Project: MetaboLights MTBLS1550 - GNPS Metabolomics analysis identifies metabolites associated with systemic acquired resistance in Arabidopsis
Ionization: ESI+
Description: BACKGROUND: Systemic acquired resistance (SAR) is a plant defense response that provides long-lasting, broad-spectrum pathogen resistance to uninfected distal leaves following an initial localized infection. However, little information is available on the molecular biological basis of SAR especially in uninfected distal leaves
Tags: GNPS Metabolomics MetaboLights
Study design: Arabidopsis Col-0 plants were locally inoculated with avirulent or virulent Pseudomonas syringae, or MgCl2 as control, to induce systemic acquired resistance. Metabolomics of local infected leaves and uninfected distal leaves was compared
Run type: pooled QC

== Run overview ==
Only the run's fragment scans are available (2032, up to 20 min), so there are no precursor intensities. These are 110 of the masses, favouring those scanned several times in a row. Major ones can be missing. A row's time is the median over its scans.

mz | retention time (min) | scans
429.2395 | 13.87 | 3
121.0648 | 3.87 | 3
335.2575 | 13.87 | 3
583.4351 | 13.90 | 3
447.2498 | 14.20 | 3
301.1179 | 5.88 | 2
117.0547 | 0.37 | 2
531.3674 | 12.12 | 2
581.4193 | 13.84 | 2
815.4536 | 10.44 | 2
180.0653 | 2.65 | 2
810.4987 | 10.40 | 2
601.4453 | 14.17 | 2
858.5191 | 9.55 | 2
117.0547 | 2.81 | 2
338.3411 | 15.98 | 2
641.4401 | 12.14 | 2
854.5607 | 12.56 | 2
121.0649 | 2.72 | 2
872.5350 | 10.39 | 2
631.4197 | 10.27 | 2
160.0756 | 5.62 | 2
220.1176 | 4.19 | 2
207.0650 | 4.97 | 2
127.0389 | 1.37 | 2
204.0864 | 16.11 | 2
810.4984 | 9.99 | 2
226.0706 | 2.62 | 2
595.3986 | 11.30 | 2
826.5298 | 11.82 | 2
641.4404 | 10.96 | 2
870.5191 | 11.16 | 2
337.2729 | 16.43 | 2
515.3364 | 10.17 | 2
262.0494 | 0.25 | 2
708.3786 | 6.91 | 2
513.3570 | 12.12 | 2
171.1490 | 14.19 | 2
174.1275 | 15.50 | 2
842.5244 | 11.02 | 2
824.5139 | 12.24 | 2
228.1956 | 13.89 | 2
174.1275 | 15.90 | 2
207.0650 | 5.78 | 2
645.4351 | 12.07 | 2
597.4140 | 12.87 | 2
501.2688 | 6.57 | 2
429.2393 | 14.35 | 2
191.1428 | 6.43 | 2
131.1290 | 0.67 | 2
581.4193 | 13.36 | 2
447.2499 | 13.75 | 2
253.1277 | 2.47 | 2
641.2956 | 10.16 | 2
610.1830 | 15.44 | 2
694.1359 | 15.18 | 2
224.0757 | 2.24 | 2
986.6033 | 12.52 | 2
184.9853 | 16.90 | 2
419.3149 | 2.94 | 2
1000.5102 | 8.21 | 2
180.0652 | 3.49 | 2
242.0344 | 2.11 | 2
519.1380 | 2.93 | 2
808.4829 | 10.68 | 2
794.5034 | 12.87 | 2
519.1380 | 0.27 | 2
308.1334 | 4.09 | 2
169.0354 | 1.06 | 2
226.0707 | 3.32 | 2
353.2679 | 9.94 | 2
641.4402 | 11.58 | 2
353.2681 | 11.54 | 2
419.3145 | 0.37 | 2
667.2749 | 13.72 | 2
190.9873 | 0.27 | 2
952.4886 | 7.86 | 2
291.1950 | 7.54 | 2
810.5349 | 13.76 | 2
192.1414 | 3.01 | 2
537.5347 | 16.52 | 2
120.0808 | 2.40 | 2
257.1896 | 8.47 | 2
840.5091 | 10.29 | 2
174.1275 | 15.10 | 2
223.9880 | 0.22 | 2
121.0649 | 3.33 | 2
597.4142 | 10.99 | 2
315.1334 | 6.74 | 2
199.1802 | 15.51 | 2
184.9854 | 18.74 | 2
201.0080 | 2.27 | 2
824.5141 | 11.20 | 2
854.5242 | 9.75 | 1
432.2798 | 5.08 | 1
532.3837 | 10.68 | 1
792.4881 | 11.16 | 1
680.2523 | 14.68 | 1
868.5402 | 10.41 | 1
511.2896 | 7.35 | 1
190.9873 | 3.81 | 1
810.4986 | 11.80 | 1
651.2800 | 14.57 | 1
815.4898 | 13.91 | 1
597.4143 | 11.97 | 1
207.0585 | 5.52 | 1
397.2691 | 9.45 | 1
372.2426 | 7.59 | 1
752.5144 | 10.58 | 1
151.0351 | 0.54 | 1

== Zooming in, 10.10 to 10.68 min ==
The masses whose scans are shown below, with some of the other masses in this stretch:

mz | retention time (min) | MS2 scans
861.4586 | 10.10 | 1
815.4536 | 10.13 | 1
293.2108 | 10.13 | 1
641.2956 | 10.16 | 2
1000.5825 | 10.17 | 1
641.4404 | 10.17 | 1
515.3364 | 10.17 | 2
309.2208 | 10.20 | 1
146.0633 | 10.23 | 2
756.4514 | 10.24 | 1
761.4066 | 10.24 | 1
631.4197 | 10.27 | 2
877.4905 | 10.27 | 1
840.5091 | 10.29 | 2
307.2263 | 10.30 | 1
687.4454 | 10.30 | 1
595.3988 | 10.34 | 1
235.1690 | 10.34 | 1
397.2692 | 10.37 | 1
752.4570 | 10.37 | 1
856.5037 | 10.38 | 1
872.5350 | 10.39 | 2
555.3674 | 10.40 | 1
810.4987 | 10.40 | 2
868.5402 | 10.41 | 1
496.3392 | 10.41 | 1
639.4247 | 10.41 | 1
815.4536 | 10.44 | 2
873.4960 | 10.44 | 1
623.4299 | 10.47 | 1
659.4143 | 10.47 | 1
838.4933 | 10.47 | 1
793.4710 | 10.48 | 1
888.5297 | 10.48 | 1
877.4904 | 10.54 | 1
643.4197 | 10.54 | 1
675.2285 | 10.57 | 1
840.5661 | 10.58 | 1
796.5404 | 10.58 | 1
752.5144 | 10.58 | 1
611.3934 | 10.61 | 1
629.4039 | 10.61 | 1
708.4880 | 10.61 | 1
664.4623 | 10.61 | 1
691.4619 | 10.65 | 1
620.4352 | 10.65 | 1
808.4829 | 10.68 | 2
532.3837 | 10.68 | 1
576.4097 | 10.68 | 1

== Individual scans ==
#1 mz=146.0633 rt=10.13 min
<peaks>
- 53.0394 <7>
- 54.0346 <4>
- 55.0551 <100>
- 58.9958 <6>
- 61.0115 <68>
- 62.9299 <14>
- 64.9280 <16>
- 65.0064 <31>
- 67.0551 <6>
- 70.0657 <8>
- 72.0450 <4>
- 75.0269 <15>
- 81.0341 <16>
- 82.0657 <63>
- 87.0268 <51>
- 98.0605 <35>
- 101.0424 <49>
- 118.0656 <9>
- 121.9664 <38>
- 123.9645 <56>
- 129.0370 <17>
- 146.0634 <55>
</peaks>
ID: [M+H]+ of C6H11NOS; best candidate, uncertain: 5-methylsulfinylpentyl nitrile, C[S+]([O-])CCCCC#N. Confidence 0.54.
Possible structures for C6H11NOS [M+H]+ (probability): 0.54 5-methylsulfinylpentyl nitrile, C[S+]([O-])CCCCC#N; 0.46 something else
Peak formulas, by exact mass: 53.0394 = C4H5+ (C2H7NOS lost); 54.0346 = C3H4N+ (C3H8OS lost); 55.0551 = C4H7+ (C2H5NOS lost); 58.9958 = C2H3S+ (C4H9NO lost); 61.0115 = C2H5S+ (C4H7NO lost); 65.0064 = CH5OS+ (C5H7N lost); 67.0551 = C5H7+ (CH5NOS lost); 70.0657 = C4H8N+ (C2H4OS lost); 75.0269 = C3H7S+ (C3H5NO lost); 81.0341 = C5H5O+; 82.0657 = C5H8N+ (CH4OS lost); 87.0268 = C4H7S+ (C2H5NO lost); 98.0605 = C5H8NO+ (CH4S lost); 101.0424 = C5H9S+ (CH3NO lost); 129.0370 = C6H9OS+ (NH3 lost); 146.0634 = C6H12NOS+ precursor

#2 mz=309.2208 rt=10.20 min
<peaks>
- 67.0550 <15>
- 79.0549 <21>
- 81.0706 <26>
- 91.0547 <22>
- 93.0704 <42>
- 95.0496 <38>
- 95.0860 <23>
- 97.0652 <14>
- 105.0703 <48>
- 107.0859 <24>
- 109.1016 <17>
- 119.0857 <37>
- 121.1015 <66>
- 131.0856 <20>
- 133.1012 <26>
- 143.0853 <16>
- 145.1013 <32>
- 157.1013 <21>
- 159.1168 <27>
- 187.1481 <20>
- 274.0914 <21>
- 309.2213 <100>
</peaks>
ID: Ion formula C22H29O+; adduct and structure open. Confidence 0.97.
Peak formulas, by exact mass: 67.0550 = C5H7+; 79.0549 = C6H7+; 81.0706 = C6H9+; 91.0547 = C7H7+; 93.0704 = C7H9+; 95.0496 = C6H7O+; 95.0860 = C7H11+; 97.0652 = C6H9O+; 105.0703 = C8H9+; 107.0859 = C8H11+; 109.1016 = C8H13+; 119.0857 = C9H11+ (C13H18O lost); 121.1015 = C9H13+ (C13H16O lost); 131.0856 = C10H11+ (C12H18O lost); 133.1012 = C10H13+ (C12H16O lost); 143.0853 = C11H11+ (C11H18O lost); 145.1013 = C11H13+ (C11H16O lost); 157.1013 = C12H13+ (C10H16O lost); 159.1168 = C12H15+ (C10H14O lost); 187.1481 = C14H19+ (C8H10O lost); 309.2213 = C22H29O+ precursor

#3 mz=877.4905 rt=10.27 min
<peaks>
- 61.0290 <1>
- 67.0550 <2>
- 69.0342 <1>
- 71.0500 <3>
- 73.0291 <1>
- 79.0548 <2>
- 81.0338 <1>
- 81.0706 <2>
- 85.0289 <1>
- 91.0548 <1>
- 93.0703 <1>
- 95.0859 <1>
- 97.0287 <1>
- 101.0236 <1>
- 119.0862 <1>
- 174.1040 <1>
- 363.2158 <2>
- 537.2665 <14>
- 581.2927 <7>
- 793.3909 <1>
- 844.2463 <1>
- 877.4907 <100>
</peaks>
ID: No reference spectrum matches. No confident formula. By mass alone: 119.0862 C9H11+, 101.0236 C4H5O3+, 97.0287 C5H5O2+, 95.0859 C7H11+, 93.0703 C7H9+, 91.0548 C7H7+, 85.0289 C4H5O2+, 81.0706 C6H9+, 81.0338 C5H5O+, 79.0548 C6H7+, 73.0291 C3H5O2+, 61.0290 C2H5O2+.

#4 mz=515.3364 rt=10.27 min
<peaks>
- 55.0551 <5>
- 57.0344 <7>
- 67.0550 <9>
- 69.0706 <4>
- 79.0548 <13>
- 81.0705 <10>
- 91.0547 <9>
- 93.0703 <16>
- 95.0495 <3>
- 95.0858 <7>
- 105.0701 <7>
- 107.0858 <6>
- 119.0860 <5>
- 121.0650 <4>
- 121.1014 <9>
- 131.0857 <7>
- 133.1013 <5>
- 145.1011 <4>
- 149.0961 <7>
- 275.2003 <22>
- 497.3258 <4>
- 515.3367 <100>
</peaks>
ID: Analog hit: Enoxolone | CC1(C(=O)O)CCC2(C)CCC3(C)C(=C2C1)CC(=O)C1C2(C)CCC(O)C(C)(C)C2CCC13C | [M+H]+ | delta +43.9898 | +CO2. So [M+H]+ of C31H46O6. The scaffold is a hypothesis.
Peak formulas, by exact mass: 55.0551 = C4H7+; 67.0550 = C5H7+; 69.0706 = C5H9+; 79.0548 = C6H7+; 81.0705 = C6H9+; 91.0547 = C7H7+; 93.0703 = C7H9+; 95.0495 = C6H7O+; 95.0858 = C7H11+; 105.0701 = C8H9+; 107.0858 = C8H11+; 119.0860 = C9H11+; 121.0650 = C8H9O+; 121.1014 = C9H13+; 131.0857 = C10H11+; 133.1013 = C10H13+; 145.1011 = C11H13+; 149.0961 = C10H13O+; 515.3367 = C31H47O6+ precursor

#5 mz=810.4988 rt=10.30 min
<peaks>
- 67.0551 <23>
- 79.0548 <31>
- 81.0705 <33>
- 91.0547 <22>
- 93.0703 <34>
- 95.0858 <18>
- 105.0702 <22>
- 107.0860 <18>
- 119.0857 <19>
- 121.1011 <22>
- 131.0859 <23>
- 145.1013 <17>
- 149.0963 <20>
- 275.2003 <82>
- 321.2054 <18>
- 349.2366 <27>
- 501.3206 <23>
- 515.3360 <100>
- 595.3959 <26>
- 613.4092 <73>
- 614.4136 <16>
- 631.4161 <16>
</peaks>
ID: Ion formula C43H72NO13+; adduct and structure open. Confidence 0.92.
Peak formulas, by exact mass: 67.0551 = C5H7+; 79.0548 = C6H7+; 81.0705 = C6H9+; 91.0547 = C7H7+; 93.0703 = C7H9+; 95.0858 = C7H11+; 105.0702 = C8H9+; 107.0860 = C8H11+; 119.0857 = C9H11+; 121.1011 = C9H13+; 131.0859 = C10H11+; 145.1013 = C11H13+; 149.0963 = C10H13O+; 275.2003 = C18H27O2+; 501.3206 = C30H45O6+; 515.3360 = C31H47O6+; 613.4092 = C37H57O7+ (C6H15NO6 lost)

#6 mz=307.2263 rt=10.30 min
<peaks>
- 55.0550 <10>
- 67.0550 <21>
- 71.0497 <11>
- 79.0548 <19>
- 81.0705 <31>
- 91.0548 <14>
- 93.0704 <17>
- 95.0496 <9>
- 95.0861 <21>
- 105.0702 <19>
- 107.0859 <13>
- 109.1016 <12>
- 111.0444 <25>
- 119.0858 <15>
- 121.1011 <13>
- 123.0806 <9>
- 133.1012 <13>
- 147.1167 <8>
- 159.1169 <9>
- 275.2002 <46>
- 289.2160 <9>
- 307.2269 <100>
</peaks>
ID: Ion formula C19H31O3+; adduct and structure open. Confidence 1.00.
Possible structures for C19H30O3 [M+H]+ (probability): 0.10 CCC=CCC1C(=O)C=CC1CCCCCCCC(=O)OC; 0.90 something else
Peak formulas, by exact mass: 55.0550 = C4H7+; 67.0550 = C5H7+; 71.0497 = C4H7O+; 79.0548 = C6H7+; 81.0705 = C6H9+; 91.0548 = C7H7+; 93.0704 = C7H9+; 95.0496 = C6H7O+; 95.0861 = C7H11+; 105.0702 = C8H9+; 107.0859 = C8H11+; 109.1016 = C8H13+ (C11H18O3 lost); 111.0444 = C6H7O2+ (C13H24O lost); 119.0858 = C9H11+ (C10H20O3 lost); 121.1011 = C9H13+ (C10H18O3 lost); 123.0806 = C8H11O+ (C11H20O2 lost); 133.1012 = C10H13+ (C9H18O3 lost); 147.1167 = C11H15+ (C8H16O3 lost); 159.1169 = C12H15+ (C7H16O3 lost); 275.2002 = C18H27O2+ (CH4O lost); 289.2160 = C19H29O2+ (H2O lost); 307.2269 = C19H31O3+ precursor

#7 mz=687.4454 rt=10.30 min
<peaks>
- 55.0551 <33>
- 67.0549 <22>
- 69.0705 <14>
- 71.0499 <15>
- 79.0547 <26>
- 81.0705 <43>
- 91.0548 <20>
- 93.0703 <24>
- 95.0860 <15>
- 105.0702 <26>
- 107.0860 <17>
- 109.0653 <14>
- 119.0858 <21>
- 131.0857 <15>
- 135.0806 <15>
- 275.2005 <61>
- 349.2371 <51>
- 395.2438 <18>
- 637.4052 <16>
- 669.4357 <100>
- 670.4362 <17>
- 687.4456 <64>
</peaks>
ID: Tentative composition C40H63O9+. Confidence 0.52.
Peak formulas, by exact mass: 55.0551 = C4H7+; 67.0549 = C5H7+; 69.0705 = C5H9+; 71.0499 = C4H7O+; 79.0547 = C6H7+; 81.0705 = C6H9+; 91.0548 = C7H7+; 93.0703 = C7H9+; 95.0860 = C7H11+; 105.0702 = C8H9+; 107.0860 = C8H11+; 109.0653 = C7H9O+; 119.0858 = C9H11+; 131.0857 = C10H11+; 135.0806 = C9H11O+; 275.2005 = C18H27O2+; 349.2371 = C21H33O4+; 395.2438 = C22H35O6+; 669.4357 = C40H61O8+ (H2O lost); 687.4456 = C40H63O9+ precursor

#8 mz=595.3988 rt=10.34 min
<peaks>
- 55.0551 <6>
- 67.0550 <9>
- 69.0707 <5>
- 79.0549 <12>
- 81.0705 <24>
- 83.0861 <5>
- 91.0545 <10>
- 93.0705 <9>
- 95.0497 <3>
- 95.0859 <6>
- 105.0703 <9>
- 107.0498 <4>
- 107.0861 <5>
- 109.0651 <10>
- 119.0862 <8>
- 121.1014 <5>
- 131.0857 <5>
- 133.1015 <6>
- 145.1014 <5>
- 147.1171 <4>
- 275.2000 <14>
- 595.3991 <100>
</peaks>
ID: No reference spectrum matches. No confident formula. By mass alone: 147.1171 C11H15+, 145.1014 C11H13+, 133.1015 C10H13+, 131.0857 C10H11+, 121.1014 C9H13+, 119.0862 C9H11+, 109.0651 C7H9O+, 107.0861 C8H11+, 107.0498 C7H7O+, 105.0703 C8H9+, 95.0859 C7H11+, 95.0497 C6H7O+, 93.0705 C7H9+, 91.0545 C7H7+, 83.0861 C6H11+, 81.0705 C6H9+, 79.0549 C6H7+. Commonly read as 91.0545 (benzyl or tropylium), though other structures fit.

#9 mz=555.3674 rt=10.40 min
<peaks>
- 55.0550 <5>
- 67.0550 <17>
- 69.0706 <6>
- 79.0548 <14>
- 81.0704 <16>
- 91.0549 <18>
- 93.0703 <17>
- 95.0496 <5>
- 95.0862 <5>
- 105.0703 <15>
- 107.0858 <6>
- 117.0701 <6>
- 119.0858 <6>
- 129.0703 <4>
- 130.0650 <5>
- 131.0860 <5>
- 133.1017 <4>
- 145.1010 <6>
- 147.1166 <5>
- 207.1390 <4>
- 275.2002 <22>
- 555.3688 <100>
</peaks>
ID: Ion formula C34H51O6+; adduct and structure open. Confidence 0.98.
Peak formulas, by exact mass: 55.0550 = C4H7+; 67.0550 = C5H7+; 69.0706 = C5H9+; 79.0548 = C6H7+; 81.0704 = C6H9+; 91.0549 = C7H7+; 93.0703 = C7H9+; 95.0496 = C6H7O+; 95.0862 = C7H11+; 105.0703 = C8H9+; 107.0858 = C8H11+; 117.0701 = C9H9+; 119.0858 = C9H11+; 129.0703 = C10H9+; 131.0860 = C10H11+; 133.1017 = C10H13+; 145.1010 = C11H13+; 147.1166 = C11H15+; 207.1390 = C13H19O2+; 275.2002 = C18H27O2+; 555.3688 = C34H51O6+ precursor

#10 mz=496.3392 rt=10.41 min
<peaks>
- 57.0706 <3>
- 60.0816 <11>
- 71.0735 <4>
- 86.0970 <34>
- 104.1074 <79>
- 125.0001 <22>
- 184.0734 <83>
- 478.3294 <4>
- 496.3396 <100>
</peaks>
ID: Lipid: LPC 16:0 (C24H50NO7P, [M+H]+).
Peak formulas, by exact mass: 60.0816 = C3H10N+; 86.0970 = C5H12N+; 104.1074 = C5H14NO+; 125.0001 = C2H6O4P+; 184.0734 = C5H15NO4P+; 478.3294 = C24H49NO6P+ (H2O lost); 496.3396 = C24H51NO7P+ precursor

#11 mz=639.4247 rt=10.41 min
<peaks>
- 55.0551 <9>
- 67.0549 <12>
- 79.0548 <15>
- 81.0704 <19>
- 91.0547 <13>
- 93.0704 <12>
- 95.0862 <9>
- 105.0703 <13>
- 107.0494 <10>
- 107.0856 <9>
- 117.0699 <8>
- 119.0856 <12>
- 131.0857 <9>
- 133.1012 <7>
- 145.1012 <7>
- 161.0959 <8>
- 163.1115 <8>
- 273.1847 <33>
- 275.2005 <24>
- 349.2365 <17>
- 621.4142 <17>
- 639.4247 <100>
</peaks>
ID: Tentative composition C39H59O7+. Confidence 0.50.
Peak formulas, by exact mass: 55.0551 = C4H7+; 67.0549 = C5H7+; 79.0548 = C6H7+; 81.0704 = C6H9+; 91.0547 = C7H7+; 93.0704 = C7H9+; 95.0862 = C7H11+; 105.0703 = C8H9+; 107.0494 = C7H7O+; 107.0856 = C8H11+; 117.0699 = C9H9+; 119.0856 = C9H11+; 131.0857 = C10H11+; 133.1012 = C10H13+; 145.1012 = C11H13+; 161.0959 = C11H13O+; 163.1115 = C11H15O+; 273.1847 = C18H25O2+; 275.2005 = C18H27O2+; 621.4142 = C39H57O6+ (H2O lost); 639.4247 = C39H59O7+ precursor

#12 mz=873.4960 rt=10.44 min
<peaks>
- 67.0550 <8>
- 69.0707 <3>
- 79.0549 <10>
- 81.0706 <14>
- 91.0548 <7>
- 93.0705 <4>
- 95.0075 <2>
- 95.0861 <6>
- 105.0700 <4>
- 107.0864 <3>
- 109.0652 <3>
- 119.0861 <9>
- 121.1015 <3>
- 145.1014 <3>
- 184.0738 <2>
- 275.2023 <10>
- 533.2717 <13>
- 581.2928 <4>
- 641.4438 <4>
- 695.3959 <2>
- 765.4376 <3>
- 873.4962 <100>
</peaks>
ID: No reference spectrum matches. No confident formula. By mass alone: 145.1014 C11H13+, 121.1015 C9H13+, 119.0861 C9H11+, 109.0652 C7H9O+, 105.0700 C8H9+, 95.0861 C7H11+, 93.0705 C7H9+, 91.0548 C7H7+, 81.0706 C6H9+, 79.0549 C6H7+. Commonly read as 91.0548 (benzyl or tropylium), though other structures fit.

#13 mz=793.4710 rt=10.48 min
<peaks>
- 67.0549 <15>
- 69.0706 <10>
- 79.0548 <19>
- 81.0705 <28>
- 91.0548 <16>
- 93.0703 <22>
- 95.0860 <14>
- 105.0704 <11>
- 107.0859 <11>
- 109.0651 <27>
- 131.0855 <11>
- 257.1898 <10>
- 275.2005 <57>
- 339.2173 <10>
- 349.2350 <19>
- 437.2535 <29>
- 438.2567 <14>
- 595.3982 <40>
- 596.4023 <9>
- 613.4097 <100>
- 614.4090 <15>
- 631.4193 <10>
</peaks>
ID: Tentative composition C43H69O13+. This ion alone may not settle the call. Confidence 0.77.
Peak formulas, by exact mass: 67.0549 = C5H7+; 69.0706 = C5H9+; 79.0548 = C6H7+; 81.0705 = C6H9+; 91.0548 = C7H7+; 93.0703 = C7H9+; 95.0860 = C7H11+; 105.0704 = C8H9+; 107.0859 = C8H11+; 109.0651 = C7H9O+; 131.0855 = C10H11+; 257.1898 = C18H25O+; 275.2005 = C18H27O2+; 339.2173 = C19H31O5+; 437.2535 = C24H37O7+; 613.4097 = C37H57O7+ (C6H12O6 lost)

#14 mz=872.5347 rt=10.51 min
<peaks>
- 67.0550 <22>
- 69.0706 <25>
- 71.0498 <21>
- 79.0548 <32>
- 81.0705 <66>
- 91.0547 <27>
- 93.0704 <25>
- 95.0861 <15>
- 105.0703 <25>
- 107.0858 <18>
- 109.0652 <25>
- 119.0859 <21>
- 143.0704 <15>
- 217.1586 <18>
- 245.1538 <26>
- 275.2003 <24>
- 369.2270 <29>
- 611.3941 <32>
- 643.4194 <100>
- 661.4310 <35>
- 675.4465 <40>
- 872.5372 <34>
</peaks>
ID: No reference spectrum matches. No confident formula. By mass alone: 143.0704 C7H11O3+, 119.0859 C9H11+, 109.0652 C7H9O+, 107.0858 C8H11+, 105.0703 C8H9+, 95.0861 C7H11+, 93.0704 C7H9+, 91.0547 C7H7+, 81.0705 C6H9+, 79.0548 C6H7+, 71.0498 C4H7O+, 69.0706 C5H9+. Commonly read as 91.0547 (benzyl or tropylium), though other structures fit.

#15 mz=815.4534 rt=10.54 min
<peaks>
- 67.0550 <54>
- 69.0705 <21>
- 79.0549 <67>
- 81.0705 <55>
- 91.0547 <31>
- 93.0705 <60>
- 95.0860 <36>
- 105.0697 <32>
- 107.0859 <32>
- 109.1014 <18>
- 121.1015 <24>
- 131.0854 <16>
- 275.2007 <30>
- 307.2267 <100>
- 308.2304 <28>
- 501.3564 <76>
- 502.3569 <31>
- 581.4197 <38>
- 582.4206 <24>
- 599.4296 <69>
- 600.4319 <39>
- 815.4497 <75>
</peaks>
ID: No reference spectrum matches. No confident formula. By mass alone: 131.0854 C10H11+, 121.1015 C9H13+, 109.1014 C8H13+, 107.0859 C8H11+, 105.0697 C8H9+, 95.0860 C7H11+, 93.0705 C7H9+, 91.0547 C7H7+, 81.0705 C6H9+, 79.0549 C6H7+, 69.0705 C5H9+. Commonly read as 91.0547 (benzyl or tropylium), though other structures fit.

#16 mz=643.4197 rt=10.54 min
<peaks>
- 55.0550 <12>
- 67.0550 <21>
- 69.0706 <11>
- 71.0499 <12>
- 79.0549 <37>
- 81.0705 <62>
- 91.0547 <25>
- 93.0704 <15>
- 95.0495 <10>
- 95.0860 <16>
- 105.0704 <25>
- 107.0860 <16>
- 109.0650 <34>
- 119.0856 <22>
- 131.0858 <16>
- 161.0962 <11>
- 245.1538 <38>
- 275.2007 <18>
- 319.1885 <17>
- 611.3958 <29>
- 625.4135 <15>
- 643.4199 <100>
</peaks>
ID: Ion formula C38H59O8+; adduct and structure open. Confidence 0.94.
Peak formulas, by exact mass: 55.0550 = C4H7+; 67.0550 = C5H7+; 69.0706 = C5H9+; 71.0499 = C4H7O+; 79.0549 = C6H7+; 81.0705 = C6H9+; 91.0547 = C7H7+; 93.0704 = C7H9+; 95.0495 = C6H7O+; 95.0860 = C7H11+; 105.0704 = C8H9+; 107.0860 = C8H11+; 109.0650 = C7H9O+; 119.0856 = C9H11+; 131.0858 = C10H11+; 161.0962 = C11H13O+; 245.1538 = C16H21O2+; 275.2007 = C18H27O2+; 611.3958 = C37H55O7+ (CH4O lost); 643.4199 = C38H59O8+ precursor

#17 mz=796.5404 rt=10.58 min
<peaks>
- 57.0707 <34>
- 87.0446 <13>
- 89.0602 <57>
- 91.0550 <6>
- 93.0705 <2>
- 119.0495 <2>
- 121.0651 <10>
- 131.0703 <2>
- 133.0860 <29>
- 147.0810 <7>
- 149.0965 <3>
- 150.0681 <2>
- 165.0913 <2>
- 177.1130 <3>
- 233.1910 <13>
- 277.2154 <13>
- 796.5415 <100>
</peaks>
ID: Ion C40H78NO14+, likely [M+NH4]+ of C40H74O14; structure open. Confidence 0.96. Class: Benzene and substituted derivatives.
Possible structures for C40H74O14 [M+NH4]+ (probability): 0.48 Triton X-100.13, CC(C)(C)CC(C)(C)c1ccc(OCCOCCOCCOCCOCCOCCOCCOCCOCCOCCOCCOCCOCCO)cc1; 0.15 CCCCCCCCc1ccc(OCCOCCOCCOCCOCCOCCOCCOCCOCCOCCOCCOCCOCCO)cc1; 0.37 something else
Peak formulas, by exact mass: 57.0707 = C4H9+; 87.0446 = C4H7O2+; 89.0602 = C4H9O2+; 91.0550 = C7H7+; 93.0705 = C7H9+; 121.0651 = C8H9O+; 133.0860 = C6H13O3+; 147.0810 = C10H11O+; 149.0965 = C10H13O+; 165.0913 = C10H13O2+; 177.1130 = C8H17O4+; 233.1910 = C16H25O+; 796.5415 = C40H78NO14+ precursor

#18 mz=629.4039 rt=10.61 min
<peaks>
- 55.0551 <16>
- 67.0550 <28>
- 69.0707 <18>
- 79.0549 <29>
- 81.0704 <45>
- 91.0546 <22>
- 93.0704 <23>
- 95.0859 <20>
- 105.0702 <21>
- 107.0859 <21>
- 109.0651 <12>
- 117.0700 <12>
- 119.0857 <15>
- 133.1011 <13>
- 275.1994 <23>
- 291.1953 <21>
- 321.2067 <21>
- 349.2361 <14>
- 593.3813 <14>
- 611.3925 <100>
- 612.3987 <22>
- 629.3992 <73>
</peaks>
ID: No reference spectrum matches. No confident formula. By mass alone: 133.1011 C10H13+, 119.0857 C9H11+, 117.0700 C9H9+, 109.0651 C7H9O+, 107.0859 C8H11+, 105.0702 C8H9+, 95.0859 C7H11+, 93.0704 C7H9+, 91.0546 C7H7+, 81.0704 C6H9+, 79.0549 C6H7+. Commonly read as 91.0546 (benzyl or tropylium), though other structures fit.

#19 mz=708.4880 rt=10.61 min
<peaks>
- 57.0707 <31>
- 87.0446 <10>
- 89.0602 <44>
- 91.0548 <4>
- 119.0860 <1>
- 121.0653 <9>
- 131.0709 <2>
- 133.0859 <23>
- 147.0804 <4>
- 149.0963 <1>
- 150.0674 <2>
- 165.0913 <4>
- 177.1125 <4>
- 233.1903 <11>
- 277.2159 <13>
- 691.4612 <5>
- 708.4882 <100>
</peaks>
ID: Likely Octoxynol-11, CC(C)(C)CC(C)(C)c1ccc(OCCOCCOCCOCCOCCOCCOCCOCCOCCOCCOCCO)cc1 (C36H66O12, [M+NH4]+). Confidence 0.75. Class: Benzene and substituted derivatives.
Possible structures for C36H66O12 [M+NH4]+ (probability): 0.75 Octoxynol-11, CC(C)(C)CC(C)(C)c1ccc(OCCOCCOCCOCCOCCOCCOCCOCCOCCOCCOCCO)cc1; 0.03 CCCCCCCCc1ccc(OCCOCCOCCOCCOCCOCCOCCOCCOCCOCCOCCO)cc1; 0.22 something else
Peak formulas, by exact mass: 57.0707 = C4H9+ from *C(C)(C)C; 87.0446 = C4H7O2+; 89.0602 = C4H9O2+ from *CCOCCO; 91.0548 = C7H7+; 121.0653 = C8H9O+; 133.0859 = C6H13O3+ from *CCOCCOCCO; 147.0804 = C10H11O+; 165.0913 = C10H13O2+; 177.1125 = C8H17O4+ from *CCOCCOCCOCCO; 233.1903 = C16H25O+ from *CCOc1ccc(C(C)(C)CC(C)(C)C)cc1; 277.2159 = C18H29O2+ from *CCOCCOc1ccc(C(C)(C)CC(C)(C)C)cc1; 708.4882 = C36H70NO12+ precursor

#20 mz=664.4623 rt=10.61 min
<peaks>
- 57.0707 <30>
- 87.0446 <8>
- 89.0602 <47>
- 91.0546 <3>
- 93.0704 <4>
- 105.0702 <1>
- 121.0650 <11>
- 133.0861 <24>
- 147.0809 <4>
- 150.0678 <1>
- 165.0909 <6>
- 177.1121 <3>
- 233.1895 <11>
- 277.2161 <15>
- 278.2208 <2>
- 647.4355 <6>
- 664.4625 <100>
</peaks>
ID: Ion C34H66NO11+, likely [M+NH4]+ of C34H62O11; structure open. Confidence 0.98.
Possible structures for C34H62O11 [M+NH4]+ (probability): 0.48 Oxtoxynol-10, CC(C)(C)CC(C)(C)c1ccc(OCCOCCOCCOCCOCCOCCOCCOCCOCCOCCO)cc1; 0.10 CCCCCCCCc1ccc(OCCOCCOCCOCCOCCOCCOCCOCCOCCOCCO)cc1; 0.42 something else
Peak formulas, by exact mass: 57.0707 = C4H9+; 87.0446 = C4H7O2+; 89.0602 = C4H9O2+; 91.0546 = C7H7+; 93.0704 = C7H9+; 121.0650 = C8H9O+; 133.0861 = C6H13O3+; 147.0809 = C10H11O+; 165.0909 = C10H13O2+; 177.1121 = C8H17O4+; 233.1895 = C16H25O+; 277.2161 = C18H29O2+; 647.4355 = C34H63O11+ (NH3 lost); 664.4625 = C34H66NO11+ precursor

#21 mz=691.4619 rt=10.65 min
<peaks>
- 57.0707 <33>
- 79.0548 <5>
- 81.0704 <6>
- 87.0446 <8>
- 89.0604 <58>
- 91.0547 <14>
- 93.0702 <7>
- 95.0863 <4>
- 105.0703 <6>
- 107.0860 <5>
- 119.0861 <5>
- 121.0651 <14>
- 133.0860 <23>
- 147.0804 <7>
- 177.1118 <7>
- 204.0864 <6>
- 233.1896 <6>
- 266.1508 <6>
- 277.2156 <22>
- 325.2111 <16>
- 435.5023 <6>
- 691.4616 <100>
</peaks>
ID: Comes out with scan 19, and the two masses fit one molecule, C36H66O12, as [M+NH4]+ there and [M+H]+ here. The ion is then C36H67O12+.
Possible structures for C36H66O12 [M+H]+ (probability): 0.10 Octoxynol-11, CC(C)(C)CC(C)(C)c1ccc(OCCOCCOCCOCCOCCOCCOCCOCCOCCOCCOCCO)cc1; 0.09 CCCCCCCCc1ccc(OCCOCCOCCOCCOCCOCCOCCOCCOCCOCCOCCO)cc1; 0.04 CCCCCCCCOCCOCCOCCOCCOCCOCCOCCOCCOCCOCCOCCOc1ccccc1; 0.77 something else
Peak formulas, by exact mass: 57.0707 = C4H9+; 79.0548 = C6H7+; 81.0704 = C6H9+; 87.0446 = C4H7O2+; 89.0604 = C4H9O2+; 91.0547 = C7H7+; 93.0702 = C7H9+; 95.0863 = C7H11+; 105.0703 = C8H9+; 107.0860 = C8H11+; 119.0861 = C9H11+; 121.0651 = C8H9O+; 133.0860 = C6H13O3+; 147.0804 = C10H11O+; 177.1118 = C8H17O4+; 233.1896 = C16H25O+; 691.4616 = C36H67O12+ precursor

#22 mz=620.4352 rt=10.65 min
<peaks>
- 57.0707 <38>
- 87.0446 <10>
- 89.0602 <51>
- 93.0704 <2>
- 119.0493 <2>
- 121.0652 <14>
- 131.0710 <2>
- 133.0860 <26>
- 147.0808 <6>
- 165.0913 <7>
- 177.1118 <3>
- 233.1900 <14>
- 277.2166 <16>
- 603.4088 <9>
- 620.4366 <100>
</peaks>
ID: Ion C32H62NO10+, likely [M+NH4]+ of C32H58O10; structure open. Confidence 0.98.
Possible structures for C32H58O10 [M+NH4]+ (probability): 0.48 Igepal CA, CC(C)(C)CC(C)(C)c1ccc(OCCOCCOCCOCCOCCOCCOCCOCCOCCO)cc1; 0.10 CCCCCCCCc1ccc(OCCOCCOCCOCCOCCOCCOCCOCCOCCO)cc1; 0.42 something else
Peak formulas, by exact mass: 57.0707 = C4H9+; 87.0446 = C4H7O2+; 89.0602 = C4H9O2+; 93.0704 = C7H9+; 121.0652 = C8H9O+; 131.0710 = C6H11O3+; 133.0860 = C6H13O3+; 147.0808 = C10H11O+; 165.0913 = C10H13O2+; 177.1118 = C8H17O4+; 233.1900 = C16H25O+; 277.2166 = C18H29O2+; 620.4366 = C32H62NO10+ precursor

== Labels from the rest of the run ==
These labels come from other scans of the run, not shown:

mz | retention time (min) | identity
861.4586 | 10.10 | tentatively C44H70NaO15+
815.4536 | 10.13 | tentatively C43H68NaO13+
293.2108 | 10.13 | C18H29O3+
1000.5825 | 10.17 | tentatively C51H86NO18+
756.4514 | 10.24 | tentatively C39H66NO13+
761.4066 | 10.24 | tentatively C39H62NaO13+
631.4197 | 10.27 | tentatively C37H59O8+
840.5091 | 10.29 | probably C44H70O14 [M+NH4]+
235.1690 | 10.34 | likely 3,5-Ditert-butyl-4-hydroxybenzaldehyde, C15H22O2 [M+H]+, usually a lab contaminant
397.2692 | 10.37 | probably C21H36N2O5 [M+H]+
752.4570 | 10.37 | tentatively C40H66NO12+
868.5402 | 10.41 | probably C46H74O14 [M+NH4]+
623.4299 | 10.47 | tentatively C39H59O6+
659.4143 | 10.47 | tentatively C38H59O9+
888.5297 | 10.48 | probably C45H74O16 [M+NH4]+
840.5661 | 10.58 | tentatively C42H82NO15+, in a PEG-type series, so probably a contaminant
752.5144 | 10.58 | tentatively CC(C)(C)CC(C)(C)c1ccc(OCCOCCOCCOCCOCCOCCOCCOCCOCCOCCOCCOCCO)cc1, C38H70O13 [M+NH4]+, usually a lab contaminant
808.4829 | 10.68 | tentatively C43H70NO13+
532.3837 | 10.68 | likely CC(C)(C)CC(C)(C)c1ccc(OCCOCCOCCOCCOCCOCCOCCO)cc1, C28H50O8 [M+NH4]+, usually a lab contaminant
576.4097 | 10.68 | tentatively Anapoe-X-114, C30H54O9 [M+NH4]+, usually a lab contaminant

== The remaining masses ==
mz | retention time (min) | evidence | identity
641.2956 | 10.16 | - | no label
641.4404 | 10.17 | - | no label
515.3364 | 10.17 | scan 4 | probably C31H46O6 [M+H]+
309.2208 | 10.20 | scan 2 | C22H29O+
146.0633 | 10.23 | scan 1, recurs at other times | tentatively 5-methylsulfinylpentyl nitrile, C6H11NOS [M+H]+ (perhaps background, or a peak's tail)
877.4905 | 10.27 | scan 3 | no label
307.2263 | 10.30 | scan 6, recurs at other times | C19H31O3+ (perhaps background, or a peak's tail)
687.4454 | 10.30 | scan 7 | tentatively C40H63O9+
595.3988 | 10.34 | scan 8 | no label
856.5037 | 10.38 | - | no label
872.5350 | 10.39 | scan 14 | no label
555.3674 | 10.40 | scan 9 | C34H51O6+
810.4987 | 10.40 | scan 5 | C43H72NO13+
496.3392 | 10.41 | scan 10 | LPC 16:0, C24H50NO7P [M+H]+
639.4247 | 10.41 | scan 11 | tentatively C39H59O7+
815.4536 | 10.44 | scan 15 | no label
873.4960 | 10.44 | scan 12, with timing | probably [M+Na]+ of the molecule that gives 868.5402 (C46H74O14)
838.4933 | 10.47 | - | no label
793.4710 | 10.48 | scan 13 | tentatively C43H69O13+
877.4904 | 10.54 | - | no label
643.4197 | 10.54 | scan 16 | C38H59O8+
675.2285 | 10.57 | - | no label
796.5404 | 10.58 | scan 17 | probably C40H74O14 [M+NH4]+, in a PEG-type series, so probably a contaminant
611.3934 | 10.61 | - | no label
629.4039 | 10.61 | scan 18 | no label
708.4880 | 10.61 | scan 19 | likely Octoxynol-11, C36H66O12 [M+NH4]+, usually a lab contaminant
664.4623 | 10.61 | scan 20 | probably C34H62O11 [M+NH4]+, in a PEG-type series, so probably a contaminant
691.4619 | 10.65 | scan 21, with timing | probably [M+H]+ of the molecule that gives 708.4880 (likely Octoxynol-11), usually a lab contaminant
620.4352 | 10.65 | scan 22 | probably C32H58O10 [M+NH4]+, in a PEG-type series, so probably a contaminant

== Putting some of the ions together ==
- At 10.41 min, 2 masses probably come from one molecule, C46H74O14: 868.5402 [M+NH4]+ and 873.4960 [M+Na]+.
- At 10.61 min, 2 masses probably come from one molecule, likely Octoxynol-11 (C36H66O12), usually a lab contaminant: 708.4880 [M+NH4]+ and 691.4619 [M+H]+.